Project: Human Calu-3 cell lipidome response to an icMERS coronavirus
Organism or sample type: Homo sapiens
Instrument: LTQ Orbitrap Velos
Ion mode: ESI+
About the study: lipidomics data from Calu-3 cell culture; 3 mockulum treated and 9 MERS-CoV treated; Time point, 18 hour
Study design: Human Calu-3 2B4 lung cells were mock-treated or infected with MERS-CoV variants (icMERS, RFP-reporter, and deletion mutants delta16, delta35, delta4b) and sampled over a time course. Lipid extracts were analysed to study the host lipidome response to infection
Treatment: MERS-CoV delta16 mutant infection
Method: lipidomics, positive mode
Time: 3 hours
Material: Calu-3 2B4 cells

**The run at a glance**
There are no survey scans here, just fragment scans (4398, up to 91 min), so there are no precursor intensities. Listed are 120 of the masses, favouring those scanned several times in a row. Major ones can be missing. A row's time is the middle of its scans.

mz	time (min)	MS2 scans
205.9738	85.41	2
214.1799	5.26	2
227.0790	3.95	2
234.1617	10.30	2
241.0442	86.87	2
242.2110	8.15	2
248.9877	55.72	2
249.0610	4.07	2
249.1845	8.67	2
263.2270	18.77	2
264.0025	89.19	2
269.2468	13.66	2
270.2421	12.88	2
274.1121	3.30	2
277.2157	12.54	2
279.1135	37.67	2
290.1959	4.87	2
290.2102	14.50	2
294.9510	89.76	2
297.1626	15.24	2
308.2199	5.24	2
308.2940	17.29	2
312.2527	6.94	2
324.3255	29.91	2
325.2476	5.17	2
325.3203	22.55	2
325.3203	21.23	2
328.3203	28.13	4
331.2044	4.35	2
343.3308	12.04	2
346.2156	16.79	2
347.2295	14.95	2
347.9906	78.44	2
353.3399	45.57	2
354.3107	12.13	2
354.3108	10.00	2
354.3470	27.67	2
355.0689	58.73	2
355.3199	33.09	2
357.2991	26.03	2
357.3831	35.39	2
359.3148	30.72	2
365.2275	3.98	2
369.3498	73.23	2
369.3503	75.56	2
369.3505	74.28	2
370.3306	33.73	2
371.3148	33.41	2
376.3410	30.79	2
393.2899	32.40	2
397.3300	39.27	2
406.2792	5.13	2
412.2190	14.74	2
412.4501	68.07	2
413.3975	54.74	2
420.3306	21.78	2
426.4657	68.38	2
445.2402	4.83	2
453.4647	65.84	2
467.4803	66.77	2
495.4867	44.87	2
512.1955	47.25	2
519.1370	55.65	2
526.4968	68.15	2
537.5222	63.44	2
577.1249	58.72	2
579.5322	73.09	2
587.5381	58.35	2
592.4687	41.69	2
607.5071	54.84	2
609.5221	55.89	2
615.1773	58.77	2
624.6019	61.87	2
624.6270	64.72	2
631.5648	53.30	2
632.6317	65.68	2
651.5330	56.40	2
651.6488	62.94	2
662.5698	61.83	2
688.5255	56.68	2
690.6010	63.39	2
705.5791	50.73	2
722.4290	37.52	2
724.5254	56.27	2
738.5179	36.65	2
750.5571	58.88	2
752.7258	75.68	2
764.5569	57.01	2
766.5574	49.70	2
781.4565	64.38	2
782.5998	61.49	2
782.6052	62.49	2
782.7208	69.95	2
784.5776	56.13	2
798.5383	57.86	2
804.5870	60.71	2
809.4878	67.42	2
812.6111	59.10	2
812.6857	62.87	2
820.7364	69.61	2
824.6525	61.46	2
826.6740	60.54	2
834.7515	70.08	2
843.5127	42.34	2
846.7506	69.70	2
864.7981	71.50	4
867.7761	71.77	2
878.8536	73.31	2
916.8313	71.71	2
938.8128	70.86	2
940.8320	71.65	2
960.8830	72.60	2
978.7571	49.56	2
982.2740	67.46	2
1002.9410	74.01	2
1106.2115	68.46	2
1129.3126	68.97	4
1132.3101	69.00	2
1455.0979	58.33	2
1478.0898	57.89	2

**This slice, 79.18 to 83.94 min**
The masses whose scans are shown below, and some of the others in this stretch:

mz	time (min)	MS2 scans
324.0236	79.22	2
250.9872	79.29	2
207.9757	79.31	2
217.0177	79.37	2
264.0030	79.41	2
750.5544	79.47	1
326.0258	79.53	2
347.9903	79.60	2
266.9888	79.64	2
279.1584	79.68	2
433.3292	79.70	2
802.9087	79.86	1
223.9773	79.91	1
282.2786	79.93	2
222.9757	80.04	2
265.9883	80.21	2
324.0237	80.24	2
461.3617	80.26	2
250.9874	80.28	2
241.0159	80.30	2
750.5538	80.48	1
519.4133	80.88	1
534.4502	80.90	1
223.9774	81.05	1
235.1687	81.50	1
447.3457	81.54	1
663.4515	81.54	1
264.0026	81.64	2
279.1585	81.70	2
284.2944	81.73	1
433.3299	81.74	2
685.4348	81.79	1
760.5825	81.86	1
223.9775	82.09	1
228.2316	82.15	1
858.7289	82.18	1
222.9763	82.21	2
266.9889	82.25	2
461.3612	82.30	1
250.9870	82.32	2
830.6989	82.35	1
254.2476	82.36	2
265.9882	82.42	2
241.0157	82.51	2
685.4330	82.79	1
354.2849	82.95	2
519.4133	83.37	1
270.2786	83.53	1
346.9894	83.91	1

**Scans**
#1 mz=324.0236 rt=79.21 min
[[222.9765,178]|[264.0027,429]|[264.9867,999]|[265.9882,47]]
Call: Ranked ion formulas (unconfirmed): C8H16KNO8P+ 0.34. Mass differences fit C2H4O2 to 264.0027.

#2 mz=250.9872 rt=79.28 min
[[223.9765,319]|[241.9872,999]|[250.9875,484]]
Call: Reads as inorganic or metal-containing ion. (p = 0.80)

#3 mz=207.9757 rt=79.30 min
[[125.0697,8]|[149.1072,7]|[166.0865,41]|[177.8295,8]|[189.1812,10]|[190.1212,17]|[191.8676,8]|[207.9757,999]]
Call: Not annotated.

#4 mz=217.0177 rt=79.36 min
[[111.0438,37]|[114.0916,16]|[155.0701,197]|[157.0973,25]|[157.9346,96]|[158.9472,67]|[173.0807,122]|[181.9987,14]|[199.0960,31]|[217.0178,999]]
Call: Low-mass fragments fit 111.0438 C6H7O2+.

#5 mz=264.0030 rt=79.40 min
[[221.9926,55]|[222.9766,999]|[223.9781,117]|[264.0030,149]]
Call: Reads as inorganic or metal-containing ion. (p = 0.80)

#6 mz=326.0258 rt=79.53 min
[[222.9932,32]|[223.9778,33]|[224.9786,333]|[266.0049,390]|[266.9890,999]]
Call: Ranked ion formulas (unconfirmed): C14H7F3NO5+ 0.35. Mass differences fit C2H4O2 to 266.0049.

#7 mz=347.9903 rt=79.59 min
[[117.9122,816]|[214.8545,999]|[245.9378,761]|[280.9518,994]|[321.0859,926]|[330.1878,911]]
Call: Reads as inorganic or metal-containing ion. (p = 0.65)

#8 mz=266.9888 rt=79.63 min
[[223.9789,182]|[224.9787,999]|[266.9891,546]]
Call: Reads as inorganic or metal-containing ion. (p = 0.80)

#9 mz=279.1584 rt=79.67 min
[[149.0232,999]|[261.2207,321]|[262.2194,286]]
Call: Likely formula C16H22O4 ([M+H]+, ion C16H23O4+). (p = 0.77).
Annotated peaks: m/z 149.0232 C8H5O3+
Chance of each structure for C16H22O4 [M+H]+: 0.26 Octyl hydrogen phthalate, CCCCCCCCOC(=O)c1ccccc1C(=O)O; 0.06 Dibutyl phthalate, CCCCOC(=O)c1ccccc1C(=O)OCCCC; 0.06 Diisobutyl phthalate, CC(C)COC(=O)c1ccccc1C(=O)OCC(C)C; 0.62 something else

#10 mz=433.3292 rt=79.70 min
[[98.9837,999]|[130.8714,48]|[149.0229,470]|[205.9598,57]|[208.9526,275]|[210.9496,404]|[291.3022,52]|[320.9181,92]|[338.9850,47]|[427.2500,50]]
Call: Ion formula probably C27H45O4+. This scan alone may not settle the call. Some main peaks are unassigned, so the spectrum may be mixed.

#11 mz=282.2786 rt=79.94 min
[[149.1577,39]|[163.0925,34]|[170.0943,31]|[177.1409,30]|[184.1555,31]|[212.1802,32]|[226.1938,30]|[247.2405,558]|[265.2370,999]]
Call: Ion formula probably C18H36NO+. This scan alone may not settle the call. Some main peaks are unassigned, so the spectrum may be mixed.

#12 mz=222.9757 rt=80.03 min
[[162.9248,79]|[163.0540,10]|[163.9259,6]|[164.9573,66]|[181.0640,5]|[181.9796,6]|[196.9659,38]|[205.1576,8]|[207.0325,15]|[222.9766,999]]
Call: Reads as inorganic or metal-containing ion. (p = 0.80)

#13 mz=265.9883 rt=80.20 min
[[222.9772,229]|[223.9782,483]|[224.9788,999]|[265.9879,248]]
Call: Reads as inorganic or metal-containing ion. (p = 0.80)

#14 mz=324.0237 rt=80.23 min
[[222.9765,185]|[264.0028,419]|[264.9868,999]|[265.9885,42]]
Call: Ranked ion formulas (unconfirmed): C8H16KNO8P+ 0.42. Mass differences fit C2H4O2 to 264.0028.

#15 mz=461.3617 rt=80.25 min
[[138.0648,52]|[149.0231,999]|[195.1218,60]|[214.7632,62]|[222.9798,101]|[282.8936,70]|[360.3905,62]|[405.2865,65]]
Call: Ion formula probably C29H49O4+. (p = 0.59).
Annotated peaks: m/z 149.0231 C8H5O3+
Chance of each structure for C29H48O4 [M+H]+: 0.17 1-O-decyl 2-O-undecyl benzene-1,2-dicarboxylate, CCCCCCCCCCCOC(=O)c1ccccc1C(=O)OCCCCCCCCCC; 0.05 1-O-decyl 2-O-(9-methyldecyl) benzene-1,2-dicarboxylate, CCCCCCCCCCOC(=O)c1ccccc1C(=O)OCCCCCCCCC(C)C; 0.04 CCCCCCCCCCCCCCOC(=O)c1ccccc1C(=O)OC(C)CCC(C)C; 0.03 2-O-(8-methylnonyl) 1-O-undecyl benzene-1,2-dicarboxylate, CCCCCCCCCCCOC(=O)c1ccccc1C(=O)OCCCCCCCC(C)C; 0.71 something else

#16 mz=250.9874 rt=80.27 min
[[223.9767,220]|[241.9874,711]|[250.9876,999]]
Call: Reads as inorganic or metal-containing ion. (p = 0.80)

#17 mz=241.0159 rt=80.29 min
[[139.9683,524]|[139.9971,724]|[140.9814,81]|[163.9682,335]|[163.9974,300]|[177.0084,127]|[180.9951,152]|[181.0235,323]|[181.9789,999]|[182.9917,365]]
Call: Probably not a sample metabolite as such: calcium adduct ion, CaC4H13N2O5S+. (p = 0.69)

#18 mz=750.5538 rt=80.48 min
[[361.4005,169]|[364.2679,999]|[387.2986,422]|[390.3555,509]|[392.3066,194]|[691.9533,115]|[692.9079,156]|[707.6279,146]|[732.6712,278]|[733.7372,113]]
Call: Ranked ion formulas (unconfirmed): C40H82NO7P2+ 0.21.

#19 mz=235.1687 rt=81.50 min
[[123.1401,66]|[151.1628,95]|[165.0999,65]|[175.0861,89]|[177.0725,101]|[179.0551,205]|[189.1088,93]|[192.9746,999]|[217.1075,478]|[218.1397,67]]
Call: Ion formula probably C15H23O2+. This scan alone may not settle the call. Some main peaks are unassigned, so the spectrum may be mixed.

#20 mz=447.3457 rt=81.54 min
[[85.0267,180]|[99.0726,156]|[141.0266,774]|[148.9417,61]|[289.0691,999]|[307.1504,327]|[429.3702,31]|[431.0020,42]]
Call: Ion formula probably C28H47O4+. This scan alone may not settle the call. Some main peaks are unassigned, so the spectrum may be mixed.

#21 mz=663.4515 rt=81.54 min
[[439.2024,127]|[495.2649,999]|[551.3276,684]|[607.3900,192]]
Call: [M+H]+ of C42H63O4P; best candidate, uncertain: Tris(2,4-di-tert-butylphenyl)phosphate, CC(C)(C)c1ccc(OP(=O)(Oc2ccc(C(C)(C)C)cc2C(C)(C)C)Oc2ccc(C(C)(C)C)cc2C(C)(C)C)c(C(C)(C)C)c1. (p = 0.54).
Annotated peaks: m/z 439.2024 C26H32O4P+; m/z 495.2649 C30H40O4P+; m/z 551.3276 C34H48O4P+; m/z 607.3900 C38H56O4P+ (loss of C4H8)
Chance of each structure for C42H63O4P [M+H]+: 0.54 Tris(2,4-di-tert-butylphenyl)phosphate, CC(C)(C)c1ccc(OP(=O)(Oc2ccc(C(C)(C)C)cc2C(C)(C)C)Oc2ccc(C(C)(C)C)cc2C(C)(C)C)c(C(C)(C)C)c1; 0.04 tris(3,5-ditert-butylphenyl) phosphate, CC(C)(C)c1cc(OP(=O)(Oc2cc(C(C)(C)C)cc(C(C)(C)C)c2)Oc2cc(C(C)(C)C)cc(C(C)(C)C)c2)cc(C(C)(C)C)c1; 0.42 something else

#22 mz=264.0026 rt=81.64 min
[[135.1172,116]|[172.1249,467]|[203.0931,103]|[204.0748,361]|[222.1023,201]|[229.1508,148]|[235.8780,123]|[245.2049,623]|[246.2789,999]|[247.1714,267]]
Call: Ion formula probably C4H12NO8P2+.

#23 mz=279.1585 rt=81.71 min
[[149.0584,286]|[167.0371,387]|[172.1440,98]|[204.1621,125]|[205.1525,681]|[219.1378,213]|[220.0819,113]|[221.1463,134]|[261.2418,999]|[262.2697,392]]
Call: Mass differences fit C2H4O2 to 219.1378. Low-mass fragments fit 172.1440 C8H18N3O+.

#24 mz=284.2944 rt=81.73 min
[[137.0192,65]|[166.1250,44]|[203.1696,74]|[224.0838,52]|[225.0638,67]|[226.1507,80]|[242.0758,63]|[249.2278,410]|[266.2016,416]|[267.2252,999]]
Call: Ion formula probably C18H38NO+.

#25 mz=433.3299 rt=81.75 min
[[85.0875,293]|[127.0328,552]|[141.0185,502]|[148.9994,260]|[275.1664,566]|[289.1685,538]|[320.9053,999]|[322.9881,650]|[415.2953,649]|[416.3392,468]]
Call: Ion formula probably C27H45O4+. Some main peaks are unassigned, so the spectrum may be mixed.

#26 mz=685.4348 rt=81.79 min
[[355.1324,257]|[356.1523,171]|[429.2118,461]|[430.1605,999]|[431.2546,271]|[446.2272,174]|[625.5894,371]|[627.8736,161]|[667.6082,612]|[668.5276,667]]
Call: Ion formula C42H63NaO4P+; adduct and structure open. This ion alone may not settle the call.

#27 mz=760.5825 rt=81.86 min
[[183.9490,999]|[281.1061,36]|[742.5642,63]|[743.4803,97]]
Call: Ion formula probably C42H83NO8P+. Some main peaks are unassigned, so the spectrum may be mixed.

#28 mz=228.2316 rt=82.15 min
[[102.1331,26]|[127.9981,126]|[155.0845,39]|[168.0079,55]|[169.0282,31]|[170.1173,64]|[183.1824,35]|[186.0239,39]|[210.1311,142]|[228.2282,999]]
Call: Not annotated.

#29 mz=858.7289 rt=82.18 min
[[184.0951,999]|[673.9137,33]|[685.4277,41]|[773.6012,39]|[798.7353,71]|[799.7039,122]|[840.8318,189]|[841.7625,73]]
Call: Ion formula C50H101NO7P+; adduct and structure open. This scan alone may not settle the call.

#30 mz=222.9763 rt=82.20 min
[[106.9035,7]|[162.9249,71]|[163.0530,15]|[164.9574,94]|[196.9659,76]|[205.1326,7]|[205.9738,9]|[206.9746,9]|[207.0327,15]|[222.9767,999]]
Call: Reads as inorganic or metal-containing ion. (p = 0.80)

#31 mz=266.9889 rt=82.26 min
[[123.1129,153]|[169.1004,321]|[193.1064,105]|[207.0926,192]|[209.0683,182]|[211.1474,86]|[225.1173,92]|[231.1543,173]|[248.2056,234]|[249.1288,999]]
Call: Reads as inorganic or metal-containing ion. This scan alone may not settle the call. (p = 0.78)

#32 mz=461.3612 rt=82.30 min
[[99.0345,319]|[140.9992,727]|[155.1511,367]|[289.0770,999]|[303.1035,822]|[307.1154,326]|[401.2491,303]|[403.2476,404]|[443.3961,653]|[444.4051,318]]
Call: Ion formula probably C29H49O4+. This scan alone may not settle the call. Some main peaks are unassigned, so the spectrum may be mixed.

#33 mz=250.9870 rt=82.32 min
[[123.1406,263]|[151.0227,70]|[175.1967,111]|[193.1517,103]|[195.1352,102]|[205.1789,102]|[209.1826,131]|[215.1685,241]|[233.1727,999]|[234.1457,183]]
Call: Reads as inorganic or metal-containing ion. This scan alone may not settle the call. (p = 0.78)

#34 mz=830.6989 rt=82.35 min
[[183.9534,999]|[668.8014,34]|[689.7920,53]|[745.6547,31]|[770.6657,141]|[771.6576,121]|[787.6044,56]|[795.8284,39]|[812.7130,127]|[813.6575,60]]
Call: Ion formula probably C48H97NO7P+. This scan alone may not settle the call. Some main peaks are unassigned, so the spectrum may be mixed.

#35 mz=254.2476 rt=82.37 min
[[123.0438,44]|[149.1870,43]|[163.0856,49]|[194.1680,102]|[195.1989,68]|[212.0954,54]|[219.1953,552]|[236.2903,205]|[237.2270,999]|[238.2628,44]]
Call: Ion formula C16H32NO+; adduct and structure open. This scan alone may not settle the call. Some main peaks are unassigned, so the spectrum may be mixed.

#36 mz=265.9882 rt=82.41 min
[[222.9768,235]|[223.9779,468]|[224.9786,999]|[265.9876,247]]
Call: Reads as inorganic or metal-containing ion. (p = 0.80)

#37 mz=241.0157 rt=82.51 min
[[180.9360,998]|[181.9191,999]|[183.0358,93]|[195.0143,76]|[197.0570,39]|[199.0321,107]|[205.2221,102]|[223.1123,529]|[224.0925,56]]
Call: Reads as inorganic or metal-containing ion. This scan alone may not settle the call. (p = 0.78)

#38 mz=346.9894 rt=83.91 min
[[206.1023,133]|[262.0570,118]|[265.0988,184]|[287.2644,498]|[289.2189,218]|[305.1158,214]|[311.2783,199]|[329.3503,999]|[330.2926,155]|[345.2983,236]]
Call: Unknown.

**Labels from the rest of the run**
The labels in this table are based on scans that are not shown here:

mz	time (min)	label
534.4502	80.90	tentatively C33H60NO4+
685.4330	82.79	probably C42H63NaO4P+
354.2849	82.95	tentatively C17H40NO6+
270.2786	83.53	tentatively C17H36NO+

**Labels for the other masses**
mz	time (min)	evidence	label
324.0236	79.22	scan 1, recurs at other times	not assigned (perhaps background, or a peak's tail)
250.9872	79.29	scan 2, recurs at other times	probably an inorganic or metal-containing ion (perhaps background, or a peak's tail)
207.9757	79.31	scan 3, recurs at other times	not assigned (perhaps background, or a peak's tail)
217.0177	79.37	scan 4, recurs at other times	not assigned (perhaps background, or a peak's tail)
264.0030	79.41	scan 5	probably an inorganic or metal-containing ion
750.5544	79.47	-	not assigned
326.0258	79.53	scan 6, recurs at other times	not assigned (perhaps background, or a peak's tail)
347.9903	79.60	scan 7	probably an inorganic or metal-containing ion
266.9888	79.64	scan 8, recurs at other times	probably an inorganic or metal-containing ion (perhaps background, or a peak's tail)
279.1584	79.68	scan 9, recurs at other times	probably C16H22O4 [M+H]+ (perhaps background, or a peak's tail)
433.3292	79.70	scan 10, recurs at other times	tentatively C27H45O4+ (the spectrum may be mixed) (perhaps background, or a peak's tail)
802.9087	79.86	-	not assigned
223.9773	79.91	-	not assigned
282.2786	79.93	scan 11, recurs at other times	tentatively C18H36NO+ (the spectrum may be mixed) (perhaps background, or a peak's tail)
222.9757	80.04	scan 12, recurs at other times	probably an inorganic or metal-containing ion (perhaps background, or a peak's tail)
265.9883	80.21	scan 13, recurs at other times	probably an inorganic or metal-containing ion (perhaps background, or a peak's tail)
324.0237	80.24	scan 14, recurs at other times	not assigned (perhaps background, or a peak's tail)
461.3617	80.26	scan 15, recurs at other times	tentatively C29H49O4+ (perhaps background, or a peak's tail)
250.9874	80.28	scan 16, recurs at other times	probably an inorganic or metal-containing ion (perhaps background, or a peak's tail)
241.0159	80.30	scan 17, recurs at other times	probably a calcium adduct ion (perhaps background, or a peak's tail)
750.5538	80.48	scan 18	not assigned
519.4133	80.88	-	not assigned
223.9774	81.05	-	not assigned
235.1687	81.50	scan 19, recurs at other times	tentatively C15H23O2+ (the spectrum may be mixed) (perhaps background, or a peak's tail)
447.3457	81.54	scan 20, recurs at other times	tentatively C28H47O4+ (the spectrum may be mixed) (perhaps background, or a peak's tail)
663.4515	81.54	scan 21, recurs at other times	tentatively Tris(2,4-di-tert-butylphenyl)phosphate, C42H63O4P [M+H]+, usually a lab contaminant (perhaps background, or a peak's tail)
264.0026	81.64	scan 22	tentatively C4H12NO8P2+
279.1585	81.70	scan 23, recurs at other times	not assigned (perhaps background, or a peak's tail)
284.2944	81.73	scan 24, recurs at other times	tentatively C18H38NO+ (perhaps background, or a peak's tail)
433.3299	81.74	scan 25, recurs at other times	tentatively C27H45O4+ (the spectrum may be mixed) (perhaps background, or a peak's tail)
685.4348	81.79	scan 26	probably C42H63NaO4P+
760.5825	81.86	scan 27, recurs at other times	tentatively C42H83NO8P+ (the spectrum may be mixed) (perhaps background, or a peak's tail)
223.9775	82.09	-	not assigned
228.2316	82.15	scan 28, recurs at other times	not assigned (perhaps background, or a peak's tail)
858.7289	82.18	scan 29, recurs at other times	probably C50H101NO7P+ (perhaps background, or a peak's tail)
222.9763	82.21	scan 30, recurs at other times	probably an inorganic or metal-containing ion (perhaps background, or a peak's tail)
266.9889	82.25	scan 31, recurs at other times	probably an inorganic or metal-containing ion (perhaps background, or a peak's tail)
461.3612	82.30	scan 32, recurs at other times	tentatively C29H49O4+ (the spectrum may be mixed) (perhaps background, or a peak's tail)
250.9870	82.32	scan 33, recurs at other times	probably an inorganic or metal-containing ion (perhaps background, or a peak's tail)
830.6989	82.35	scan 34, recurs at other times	tentatively C48H97NO7P+ (the spectrum may be mixed) (perhaps background, or a peak's tail)
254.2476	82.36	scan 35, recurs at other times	probably C16H32NO+ (the spectrum may be mixed) (perhaps background, or a peak's tail)
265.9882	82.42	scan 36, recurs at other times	probably an inorganic or metal-containing ion (perhaps background, or a peak's tail)
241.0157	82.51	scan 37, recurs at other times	probably an inorganic or metal-containing ion (perhaps background, or a peak's tail)
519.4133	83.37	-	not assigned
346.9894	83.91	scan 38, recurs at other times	not assigned (perhaps background, or a peak's tail)